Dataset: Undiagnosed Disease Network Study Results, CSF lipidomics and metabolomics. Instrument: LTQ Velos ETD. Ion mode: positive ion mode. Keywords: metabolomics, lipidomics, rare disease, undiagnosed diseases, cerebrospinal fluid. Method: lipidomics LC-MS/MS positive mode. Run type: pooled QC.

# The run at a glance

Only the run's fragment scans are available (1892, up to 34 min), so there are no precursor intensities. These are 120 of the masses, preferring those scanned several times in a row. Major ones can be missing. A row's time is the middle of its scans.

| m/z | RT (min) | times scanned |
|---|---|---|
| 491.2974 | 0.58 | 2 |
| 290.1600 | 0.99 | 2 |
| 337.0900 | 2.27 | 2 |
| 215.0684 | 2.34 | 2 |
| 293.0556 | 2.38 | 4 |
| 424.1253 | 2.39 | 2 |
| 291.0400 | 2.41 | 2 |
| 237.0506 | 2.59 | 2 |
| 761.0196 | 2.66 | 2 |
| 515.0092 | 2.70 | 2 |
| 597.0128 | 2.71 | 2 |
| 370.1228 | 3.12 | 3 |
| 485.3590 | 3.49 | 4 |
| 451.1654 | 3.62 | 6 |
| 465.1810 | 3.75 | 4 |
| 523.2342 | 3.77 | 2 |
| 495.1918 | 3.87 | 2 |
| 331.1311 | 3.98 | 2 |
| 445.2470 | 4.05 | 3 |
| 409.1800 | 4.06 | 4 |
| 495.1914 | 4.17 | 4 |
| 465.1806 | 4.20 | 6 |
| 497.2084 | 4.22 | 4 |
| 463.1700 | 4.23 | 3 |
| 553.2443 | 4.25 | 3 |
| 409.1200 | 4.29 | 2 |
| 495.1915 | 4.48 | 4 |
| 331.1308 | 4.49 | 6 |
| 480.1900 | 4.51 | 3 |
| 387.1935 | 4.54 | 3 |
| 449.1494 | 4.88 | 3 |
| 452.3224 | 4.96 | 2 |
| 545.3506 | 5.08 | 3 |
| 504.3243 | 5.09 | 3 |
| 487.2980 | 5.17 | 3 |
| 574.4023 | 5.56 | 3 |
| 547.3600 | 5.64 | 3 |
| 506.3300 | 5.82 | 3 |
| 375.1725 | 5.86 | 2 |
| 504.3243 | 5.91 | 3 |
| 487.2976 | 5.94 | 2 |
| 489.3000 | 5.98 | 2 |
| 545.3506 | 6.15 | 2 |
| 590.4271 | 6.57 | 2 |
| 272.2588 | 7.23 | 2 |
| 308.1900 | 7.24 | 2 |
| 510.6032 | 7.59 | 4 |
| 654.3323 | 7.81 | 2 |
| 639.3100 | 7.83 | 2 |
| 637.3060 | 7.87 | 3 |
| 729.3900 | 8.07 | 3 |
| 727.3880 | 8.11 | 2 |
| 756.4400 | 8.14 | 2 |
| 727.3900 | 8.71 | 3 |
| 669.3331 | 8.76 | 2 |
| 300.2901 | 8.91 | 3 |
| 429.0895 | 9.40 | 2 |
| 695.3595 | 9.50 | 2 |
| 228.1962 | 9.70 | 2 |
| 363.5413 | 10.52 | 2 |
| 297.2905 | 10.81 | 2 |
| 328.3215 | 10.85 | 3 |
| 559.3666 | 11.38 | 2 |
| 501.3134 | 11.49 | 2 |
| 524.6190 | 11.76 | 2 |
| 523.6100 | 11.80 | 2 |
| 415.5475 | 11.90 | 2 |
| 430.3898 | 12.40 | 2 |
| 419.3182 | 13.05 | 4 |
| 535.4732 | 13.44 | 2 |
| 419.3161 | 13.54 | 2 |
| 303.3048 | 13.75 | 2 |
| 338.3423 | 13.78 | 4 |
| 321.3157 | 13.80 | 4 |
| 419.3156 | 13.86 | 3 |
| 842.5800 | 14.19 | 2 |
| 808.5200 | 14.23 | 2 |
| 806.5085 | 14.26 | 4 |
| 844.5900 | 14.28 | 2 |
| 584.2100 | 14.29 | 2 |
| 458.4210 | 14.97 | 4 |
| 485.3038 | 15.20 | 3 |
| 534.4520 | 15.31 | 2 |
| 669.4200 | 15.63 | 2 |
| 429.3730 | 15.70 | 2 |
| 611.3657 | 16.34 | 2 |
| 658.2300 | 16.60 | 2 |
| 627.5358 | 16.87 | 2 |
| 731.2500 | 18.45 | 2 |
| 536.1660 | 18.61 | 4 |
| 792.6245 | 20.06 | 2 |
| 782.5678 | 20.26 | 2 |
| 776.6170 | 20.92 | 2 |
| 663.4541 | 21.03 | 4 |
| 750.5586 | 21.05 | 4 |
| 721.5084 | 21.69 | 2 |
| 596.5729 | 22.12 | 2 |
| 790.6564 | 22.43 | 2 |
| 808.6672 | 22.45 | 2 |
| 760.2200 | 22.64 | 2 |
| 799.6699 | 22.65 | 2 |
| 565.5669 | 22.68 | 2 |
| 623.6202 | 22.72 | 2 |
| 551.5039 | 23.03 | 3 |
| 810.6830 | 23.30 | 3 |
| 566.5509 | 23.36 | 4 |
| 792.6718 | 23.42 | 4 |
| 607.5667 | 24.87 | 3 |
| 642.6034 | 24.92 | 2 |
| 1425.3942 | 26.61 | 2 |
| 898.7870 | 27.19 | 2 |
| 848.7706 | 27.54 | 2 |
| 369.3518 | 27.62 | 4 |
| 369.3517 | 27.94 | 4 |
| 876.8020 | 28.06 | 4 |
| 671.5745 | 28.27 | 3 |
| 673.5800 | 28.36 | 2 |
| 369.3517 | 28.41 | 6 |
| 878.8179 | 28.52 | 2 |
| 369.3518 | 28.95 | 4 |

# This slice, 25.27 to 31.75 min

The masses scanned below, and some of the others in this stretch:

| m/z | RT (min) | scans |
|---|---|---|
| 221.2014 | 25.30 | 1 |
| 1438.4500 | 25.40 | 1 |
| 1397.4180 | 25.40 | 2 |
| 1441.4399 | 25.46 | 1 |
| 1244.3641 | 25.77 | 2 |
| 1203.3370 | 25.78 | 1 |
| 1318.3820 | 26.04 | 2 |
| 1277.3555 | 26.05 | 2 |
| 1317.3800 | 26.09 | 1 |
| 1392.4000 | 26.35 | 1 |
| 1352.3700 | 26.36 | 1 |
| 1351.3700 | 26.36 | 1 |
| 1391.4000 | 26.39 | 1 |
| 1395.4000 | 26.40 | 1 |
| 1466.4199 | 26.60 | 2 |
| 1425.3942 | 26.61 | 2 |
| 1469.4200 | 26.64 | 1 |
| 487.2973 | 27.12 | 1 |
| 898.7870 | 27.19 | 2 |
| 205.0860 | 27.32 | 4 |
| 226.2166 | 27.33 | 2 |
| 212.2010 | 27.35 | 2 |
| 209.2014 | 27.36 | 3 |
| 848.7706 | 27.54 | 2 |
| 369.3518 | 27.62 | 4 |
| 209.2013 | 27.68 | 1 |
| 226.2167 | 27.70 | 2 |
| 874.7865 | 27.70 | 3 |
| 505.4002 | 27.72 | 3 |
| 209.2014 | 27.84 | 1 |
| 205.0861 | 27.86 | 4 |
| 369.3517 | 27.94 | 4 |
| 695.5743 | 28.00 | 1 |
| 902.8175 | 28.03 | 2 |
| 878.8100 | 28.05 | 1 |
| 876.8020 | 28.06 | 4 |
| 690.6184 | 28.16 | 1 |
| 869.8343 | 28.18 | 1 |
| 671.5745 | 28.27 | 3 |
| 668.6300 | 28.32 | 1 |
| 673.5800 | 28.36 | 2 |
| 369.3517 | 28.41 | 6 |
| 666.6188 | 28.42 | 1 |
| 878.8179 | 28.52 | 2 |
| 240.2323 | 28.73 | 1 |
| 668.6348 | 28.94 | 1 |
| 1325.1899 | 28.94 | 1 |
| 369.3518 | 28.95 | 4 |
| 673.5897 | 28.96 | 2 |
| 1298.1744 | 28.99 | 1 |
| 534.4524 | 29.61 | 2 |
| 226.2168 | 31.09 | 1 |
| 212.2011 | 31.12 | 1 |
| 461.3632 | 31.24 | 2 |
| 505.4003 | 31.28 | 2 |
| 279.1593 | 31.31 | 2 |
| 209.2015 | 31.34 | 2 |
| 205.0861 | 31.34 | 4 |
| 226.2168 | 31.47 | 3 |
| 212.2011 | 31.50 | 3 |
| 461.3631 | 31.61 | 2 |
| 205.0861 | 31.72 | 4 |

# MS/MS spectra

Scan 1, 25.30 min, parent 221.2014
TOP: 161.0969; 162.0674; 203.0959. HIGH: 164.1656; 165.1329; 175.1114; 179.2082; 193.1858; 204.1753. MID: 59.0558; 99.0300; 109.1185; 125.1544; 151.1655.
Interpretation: Best ion formula, uncertain: C14H25N2+. Some main peaks are unassigned, so the spectrum may be mixed.

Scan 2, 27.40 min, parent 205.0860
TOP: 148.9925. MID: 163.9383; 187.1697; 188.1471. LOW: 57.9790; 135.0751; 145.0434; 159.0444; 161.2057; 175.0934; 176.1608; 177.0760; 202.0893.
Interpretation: Best ion formula, uncertain: C12H13O3+. This scan alone may not settle the call. Some main peaks are unassigned, so the spectrum may be mixed.

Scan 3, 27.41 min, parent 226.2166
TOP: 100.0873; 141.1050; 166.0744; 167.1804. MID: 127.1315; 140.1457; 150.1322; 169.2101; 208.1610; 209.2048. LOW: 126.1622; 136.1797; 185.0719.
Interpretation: Best ion formula, uncertain: C14H28NO+. This scan alone may not settle the call.

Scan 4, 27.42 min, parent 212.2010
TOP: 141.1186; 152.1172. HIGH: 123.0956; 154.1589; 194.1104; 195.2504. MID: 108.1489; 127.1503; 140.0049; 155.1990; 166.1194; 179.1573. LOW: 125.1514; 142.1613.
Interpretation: Best ion formula, uncertain: C13H26NO+.

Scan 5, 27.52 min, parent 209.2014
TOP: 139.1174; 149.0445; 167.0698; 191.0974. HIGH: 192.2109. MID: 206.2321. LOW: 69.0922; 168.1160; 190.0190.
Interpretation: Composition C13H25N2+; not identified further. This scan alone may not settle the call.

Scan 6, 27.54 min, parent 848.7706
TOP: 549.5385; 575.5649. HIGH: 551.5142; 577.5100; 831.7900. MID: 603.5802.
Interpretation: Best ion formula, uncertain: C53H102NO6+.

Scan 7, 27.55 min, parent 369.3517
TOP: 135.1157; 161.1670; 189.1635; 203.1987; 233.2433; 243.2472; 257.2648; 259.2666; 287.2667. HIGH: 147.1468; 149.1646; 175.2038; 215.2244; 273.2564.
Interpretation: Best ion formula, uncertain: C27H45+. This scan alone may not settle the call. Some main peaks are unassigned, so the spectrum may be mixed.

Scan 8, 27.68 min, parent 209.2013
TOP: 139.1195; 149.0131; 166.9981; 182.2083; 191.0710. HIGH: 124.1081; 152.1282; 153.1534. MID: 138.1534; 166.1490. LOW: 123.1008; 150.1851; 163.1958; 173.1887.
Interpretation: Composition C13H25N2+; not identified further. This scan alone may not settle the call.

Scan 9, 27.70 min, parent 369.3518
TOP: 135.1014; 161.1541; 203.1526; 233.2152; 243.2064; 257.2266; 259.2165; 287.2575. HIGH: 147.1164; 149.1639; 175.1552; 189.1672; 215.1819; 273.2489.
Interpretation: Best ion formula, uncertain: C27H45+. This scan alone may not settle the call. Some main peaks are unassigned, so the spectrum may be mixed.

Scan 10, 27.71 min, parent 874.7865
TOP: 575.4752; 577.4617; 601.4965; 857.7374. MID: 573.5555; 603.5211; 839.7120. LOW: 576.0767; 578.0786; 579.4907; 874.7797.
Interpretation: Composition C55H104NO6+; not identified further. This scan alone may not settle the call. Some main peaks are unassigned, so the spectrum may be mixed.

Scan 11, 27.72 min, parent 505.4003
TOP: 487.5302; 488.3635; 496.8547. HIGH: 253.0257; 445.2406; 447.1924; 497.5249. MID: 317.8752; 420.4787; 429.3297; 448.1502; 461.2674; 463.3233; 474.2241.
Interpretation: Best ion formula, uncertain: C30H53N2O4+. This scan alone may not settle the call.

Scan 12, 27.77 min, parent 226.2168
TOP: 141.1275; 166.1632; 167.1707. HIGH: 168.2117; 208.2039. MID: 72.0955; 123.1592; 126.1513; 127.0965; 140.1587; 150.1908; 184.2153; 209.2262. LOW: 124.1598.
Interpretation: Best ion formula, uncertain: C14H28NO+.

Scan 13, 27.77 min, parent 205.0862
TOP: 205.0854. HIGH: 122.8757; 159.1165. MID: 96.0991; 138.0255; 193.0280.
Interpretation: Best ion formula, uncertain: C12H13O3+. This scan alone may not settle the call.

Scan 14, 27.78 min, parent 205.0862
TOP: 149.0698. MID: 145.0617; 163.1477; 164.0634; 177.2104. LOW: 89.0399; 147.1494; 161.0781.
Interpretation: Best ion formula, uncertain: C12H13O3+. This scan alone may not settle the call. Some main peaks are unassigned, so the spectrum may be mixed.

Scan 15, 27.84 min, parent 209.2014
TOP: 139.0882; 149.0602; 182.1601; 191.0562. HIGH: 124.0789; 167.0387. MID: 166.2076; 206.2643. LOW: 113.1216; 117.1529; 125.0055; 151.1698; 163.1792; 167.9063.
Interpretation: Composition C13H25N2+; not identified further. This scan alone may not settle the call.

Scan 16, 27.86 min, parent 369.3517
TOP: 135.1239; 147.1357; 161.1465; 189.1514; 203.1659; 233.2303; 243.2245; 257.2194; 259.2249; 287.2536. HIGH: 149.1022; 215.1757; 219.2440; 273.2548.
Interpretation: Composition C27H45+; not identified further. This scan alone may not settle the call. Some main peaks are unassigned, so the spectrum may be mixed.

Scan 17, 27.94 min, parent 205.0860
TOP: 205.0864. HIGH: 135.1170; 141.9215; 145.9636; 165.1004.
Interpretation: Composition C12H13O3+; not identified further. This scan alone may not settle the call.

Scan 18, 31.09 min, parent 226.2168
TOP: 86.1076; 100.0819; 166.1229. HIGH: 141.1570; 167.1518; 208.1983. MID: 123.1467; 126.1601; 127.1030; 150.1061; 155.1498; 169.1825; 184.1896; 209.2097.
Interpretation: Best ion formula, uncertain: C14H28NO+. This scan alone may not settle the call. Some main peaks are unassigned, so the spectrum may be mixed.

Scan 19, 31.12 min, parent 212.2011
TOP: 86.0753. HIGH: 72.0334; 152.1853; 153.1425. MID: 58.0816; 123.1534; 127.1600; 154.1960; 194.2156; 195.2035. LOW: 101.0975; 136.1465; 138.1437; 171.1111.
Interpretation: Best ion formula, uncertain: C13H26NO+. This scan alone may not settle the call. Some main peaks are unassigned, so the spectrum may be mixed.

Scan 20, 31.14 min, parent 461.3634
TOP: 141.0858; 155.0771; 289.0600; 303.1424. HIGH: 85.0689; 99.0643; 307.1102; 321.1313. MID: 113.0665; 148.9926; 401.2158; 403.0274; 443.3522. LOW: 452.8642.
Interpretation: Best ion formula, uncertain: C29H49O4+. This ion alone may not settle the call. Some main peaks are unassigned, so the spectrum may be mixed.

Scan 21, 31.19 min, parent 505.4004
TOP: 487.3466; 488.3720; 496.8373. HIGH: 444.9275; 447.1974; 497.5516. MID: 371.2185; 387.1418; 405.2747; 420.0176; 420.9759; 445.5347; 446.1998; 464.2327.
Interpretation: Best ion formula, uncertain: C30H53N2O4+. This scan alone may not settle the call.

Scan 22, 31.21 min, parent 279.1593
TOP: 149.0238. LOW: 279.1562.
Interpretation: Ion C16H23O4+, likely [M+H]+ of C16H22O4; structure open.
Assigned peaks: 149.0238 = C8H5O3+

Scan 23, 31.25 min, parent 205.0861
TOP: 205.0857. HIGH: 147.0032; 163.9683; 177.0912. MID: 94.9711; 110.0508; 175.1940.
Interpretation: Best ion formula, uncertain: C12H13O3+. This scan alone may not settle the call.

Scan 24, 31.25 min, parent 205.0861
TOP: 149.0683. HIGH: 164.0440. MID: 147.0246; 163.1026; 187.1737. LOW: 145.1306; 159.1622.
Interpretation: Best ion formula, uncertain: C12H13O3+. Some main peaks are unassigned, so the spectrum may be mixed.

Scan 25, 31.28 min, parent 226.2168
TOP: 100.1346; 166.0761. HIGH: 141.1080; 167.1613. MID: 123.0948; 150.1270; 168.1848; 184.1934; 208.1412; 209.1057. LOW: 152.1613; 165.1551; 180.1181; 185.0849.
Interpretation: Best ion formula, uncertain: C14H28NO+. This scan alone may not settle the call. Some main peaks are unassigned, so the spectrum may be mixed.

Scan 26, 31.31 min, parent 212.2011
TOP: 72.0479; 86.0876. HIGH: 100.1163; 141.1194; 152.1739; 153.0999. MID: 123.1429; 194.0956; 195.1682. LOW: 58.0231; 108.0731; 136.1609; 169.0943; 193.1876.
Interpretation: Best ion formula, uncertain: C13H26NO+. Some main peaks are unassigned, so the spectrum may be mixed.

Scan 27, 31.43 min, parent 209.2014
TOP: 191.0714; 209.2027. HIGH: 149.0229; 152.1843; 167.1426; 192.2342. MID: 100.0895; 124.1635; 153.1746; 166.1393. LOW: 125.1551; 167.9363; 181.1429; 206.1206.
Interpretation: Best ion formula, uncertain: C13H25N2+. This scan alone may not settle the call.

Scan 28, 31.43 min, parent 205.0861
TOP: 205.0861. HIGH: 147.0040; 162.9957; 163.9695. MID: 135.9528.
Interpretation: Best ion formula, uncertain: C12H13O3+.

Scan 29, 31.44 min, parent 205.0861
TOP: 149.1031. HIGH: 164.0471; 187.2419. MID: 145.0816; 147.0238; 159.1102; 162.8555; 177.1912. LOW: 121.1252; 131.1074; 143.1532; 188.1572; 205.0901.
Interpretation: Best ion formula, uncertain: C12H13O3+. This scan alone may not settle the call. Some main peaks are unassigned, so the spectrum may be mixed.

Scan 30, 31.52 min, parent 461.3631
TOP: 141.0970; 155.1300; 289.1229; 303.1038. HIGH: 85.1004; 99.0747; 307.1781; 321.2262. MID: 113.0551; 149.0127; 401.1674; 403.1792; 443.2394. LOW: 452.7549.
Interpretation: Best ion formula, uncertain: C29H49O4+. This ion alone may not settle the call. Some main peaks are unassigned, so the spectrum may be mixed.

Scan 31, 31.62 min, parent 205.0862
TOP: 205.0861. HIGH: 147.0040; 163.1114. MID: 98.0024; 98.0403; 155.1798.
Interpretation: Best ion formula, uncertain: C12H13O3+.

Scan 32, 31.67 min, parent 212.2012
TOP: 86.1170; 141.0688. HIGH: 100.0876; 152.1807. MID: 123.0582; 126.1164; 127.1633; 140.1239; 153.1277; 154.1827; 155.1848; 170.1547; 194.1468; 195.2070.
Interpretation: Best ion formula, uncertain: C13H26NO+. Some main peaks are unassigned, so the spectrum may be mixed.

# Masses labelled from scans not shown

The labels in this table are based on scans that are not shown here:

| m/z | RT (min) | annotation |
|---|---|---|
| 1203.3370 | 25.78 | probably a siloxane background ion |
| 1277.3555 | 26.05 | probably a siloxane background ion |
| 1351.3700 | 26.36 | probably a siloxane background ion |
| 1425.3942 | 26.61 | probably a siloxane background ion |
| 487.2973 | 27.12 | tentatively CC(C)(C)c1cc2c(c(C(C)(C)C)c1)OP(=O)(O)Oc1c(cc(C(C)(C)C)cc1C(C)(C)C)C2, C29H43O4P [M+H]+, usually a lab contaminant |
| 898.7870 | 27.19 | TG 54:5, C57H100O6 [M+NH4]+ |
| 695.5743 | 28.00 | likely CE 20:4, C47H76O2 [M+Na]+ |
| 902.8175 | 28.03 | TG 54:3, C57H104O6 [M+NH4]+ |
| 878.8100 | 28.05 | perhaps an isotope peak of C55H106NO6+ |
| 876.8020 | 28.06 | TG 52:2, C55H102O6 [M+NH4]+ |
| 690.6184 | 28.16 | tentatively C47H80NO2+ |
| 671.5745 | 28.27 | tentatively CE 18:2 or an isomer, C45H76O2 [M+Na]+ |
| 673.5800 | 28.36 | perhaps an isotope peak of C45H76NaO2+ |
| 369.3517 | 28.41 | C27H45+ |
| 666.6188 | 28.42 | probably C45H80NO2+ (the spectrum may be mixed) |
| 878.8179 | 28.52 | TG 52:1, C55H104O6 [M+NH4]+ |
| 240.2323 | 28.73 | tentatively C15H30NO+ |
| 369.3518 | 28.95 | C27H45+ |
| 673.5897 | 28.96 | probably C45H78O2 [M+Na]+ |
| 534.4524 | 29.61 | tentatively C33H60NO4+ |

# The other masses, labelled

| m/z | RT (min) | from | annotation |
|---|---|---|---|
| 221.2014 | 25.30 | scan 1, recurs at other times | tentatively C14H25N2+ (the spectrum may be mixed) (perhaps background, or a peak's tail) |
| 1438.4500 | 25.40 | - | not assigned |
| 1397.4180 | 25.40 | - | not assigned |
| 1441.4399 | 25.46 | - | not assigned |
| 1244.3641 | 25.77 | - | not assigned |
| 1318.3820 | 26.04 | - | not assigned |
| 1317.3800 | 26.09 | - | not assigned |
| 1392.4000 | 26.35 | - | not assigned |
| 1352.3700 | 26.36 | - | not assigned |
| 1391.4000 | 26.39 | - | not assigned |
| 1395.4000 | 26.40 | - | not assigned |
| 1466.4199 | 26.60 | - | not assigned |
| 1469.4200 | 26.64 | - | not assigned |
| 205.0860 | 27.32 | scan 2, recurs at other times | tentatively C12H13O3+ (the spectrum may be mixed) (perhaps background, or a peak's tail) |
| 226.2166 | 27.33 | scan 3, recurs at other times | tentatively C14H28NO+ (perhaps background, or a peak's tail) |
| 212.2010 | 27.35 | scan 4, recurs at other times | tentatively C13H26NO+ (perhaps background, or a peak's tail) |
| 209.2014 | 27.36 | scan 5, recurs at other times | probably C13H25N2+ (perhaps background, or a peak's tail) |
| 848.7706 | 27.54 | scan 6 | tentatively C53H102NO6+ |
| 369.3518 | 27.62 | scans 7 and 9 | tentatively C27H45+ (the spectrum may be mixed) |
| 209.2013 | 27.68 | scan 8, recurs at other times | probably C13H25N2+ (perhaps background, or a peak's tail) |
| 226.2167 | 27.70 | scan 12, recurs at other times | tentatively C14H28NO+ (perhaps background, or a peak's tail) |
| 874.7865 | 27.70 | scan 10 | probably C55H104NO6+ (the spectrum may be mixed) |
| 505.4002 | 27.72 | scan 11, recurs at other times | tentatively C30H53N2O4+ (perhaps background, or a peak's tail) |
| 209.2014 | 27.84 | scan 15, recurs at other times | probably C13H25N2+ (perhaps background, or a peak's tail) |
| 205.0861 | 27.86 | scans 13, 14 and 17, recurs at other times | tentatively C12H13O3+ (perhaps background, or a peak's tail) |
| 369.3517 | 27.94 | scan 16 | probably C27H45+ (the spectrum may be mixed) |
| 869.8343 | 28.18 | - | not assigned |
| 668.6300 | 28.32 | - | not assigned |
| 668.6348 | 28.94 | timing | probably [M+NH4]+ of the molecule that gives 673.5897 (C45H78O2) |
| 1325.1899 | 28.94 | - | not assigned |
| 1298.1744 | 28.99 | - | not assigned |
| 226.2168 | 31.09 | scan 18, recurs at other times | tentatively C14H28NO+ (the spectrum may be mixed) (perhaps background, or a peak's tail) |
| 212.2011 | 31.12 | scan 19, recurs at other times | tentatively C13H26NO+ (the spectrum may be mixed) (perhaps background, or a peak's tail) |
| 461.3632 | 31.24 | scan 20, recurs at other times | tentatively C29H49O4+ (the spectrum may be mixed) (perhaps background, or a peak's tail) |
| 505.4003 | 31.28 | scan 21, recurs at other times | tentatively C30H53N2O4+ (perhaps background, or a peak's tail) |
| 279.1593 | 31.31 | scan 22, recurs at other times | probably C16H22O4 [M+H]+ (perhaps background, or a peak's tail) |
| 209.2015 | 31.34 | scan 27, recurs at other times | tentatively C13H25N2+ (perhaps background, or a peak's tail) |
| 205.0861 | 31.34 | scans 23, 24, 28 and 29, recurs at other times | tentatively C12H13O3+ (perhaps background, or a peak's tail) |
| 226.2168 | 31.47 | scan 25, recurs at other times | tentatively C14H28NO+ (the spectrum may be mixed) (perhaps background, or a peak's tail) |
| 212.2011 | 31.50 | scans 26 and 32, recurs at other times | tentatively C13H26NO+ (the spectrum may be mixed) (perhaps background, or a peak's tail) |
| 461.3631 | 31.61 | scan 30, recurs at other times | tentatively C29H49O4+ (the spectrum may be mixed) (perhaps background, or a peak's tail) |
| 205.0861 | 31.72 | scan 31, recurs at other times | tentatively C12H13O3+ (perhaps background, or a peak's tail) |

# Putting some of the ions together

- At 28.96 min, 2 masses probably come from one molecule, C45H78O2: 673.5897 [M+Na]+ and 668.6348 [M+NH4]+.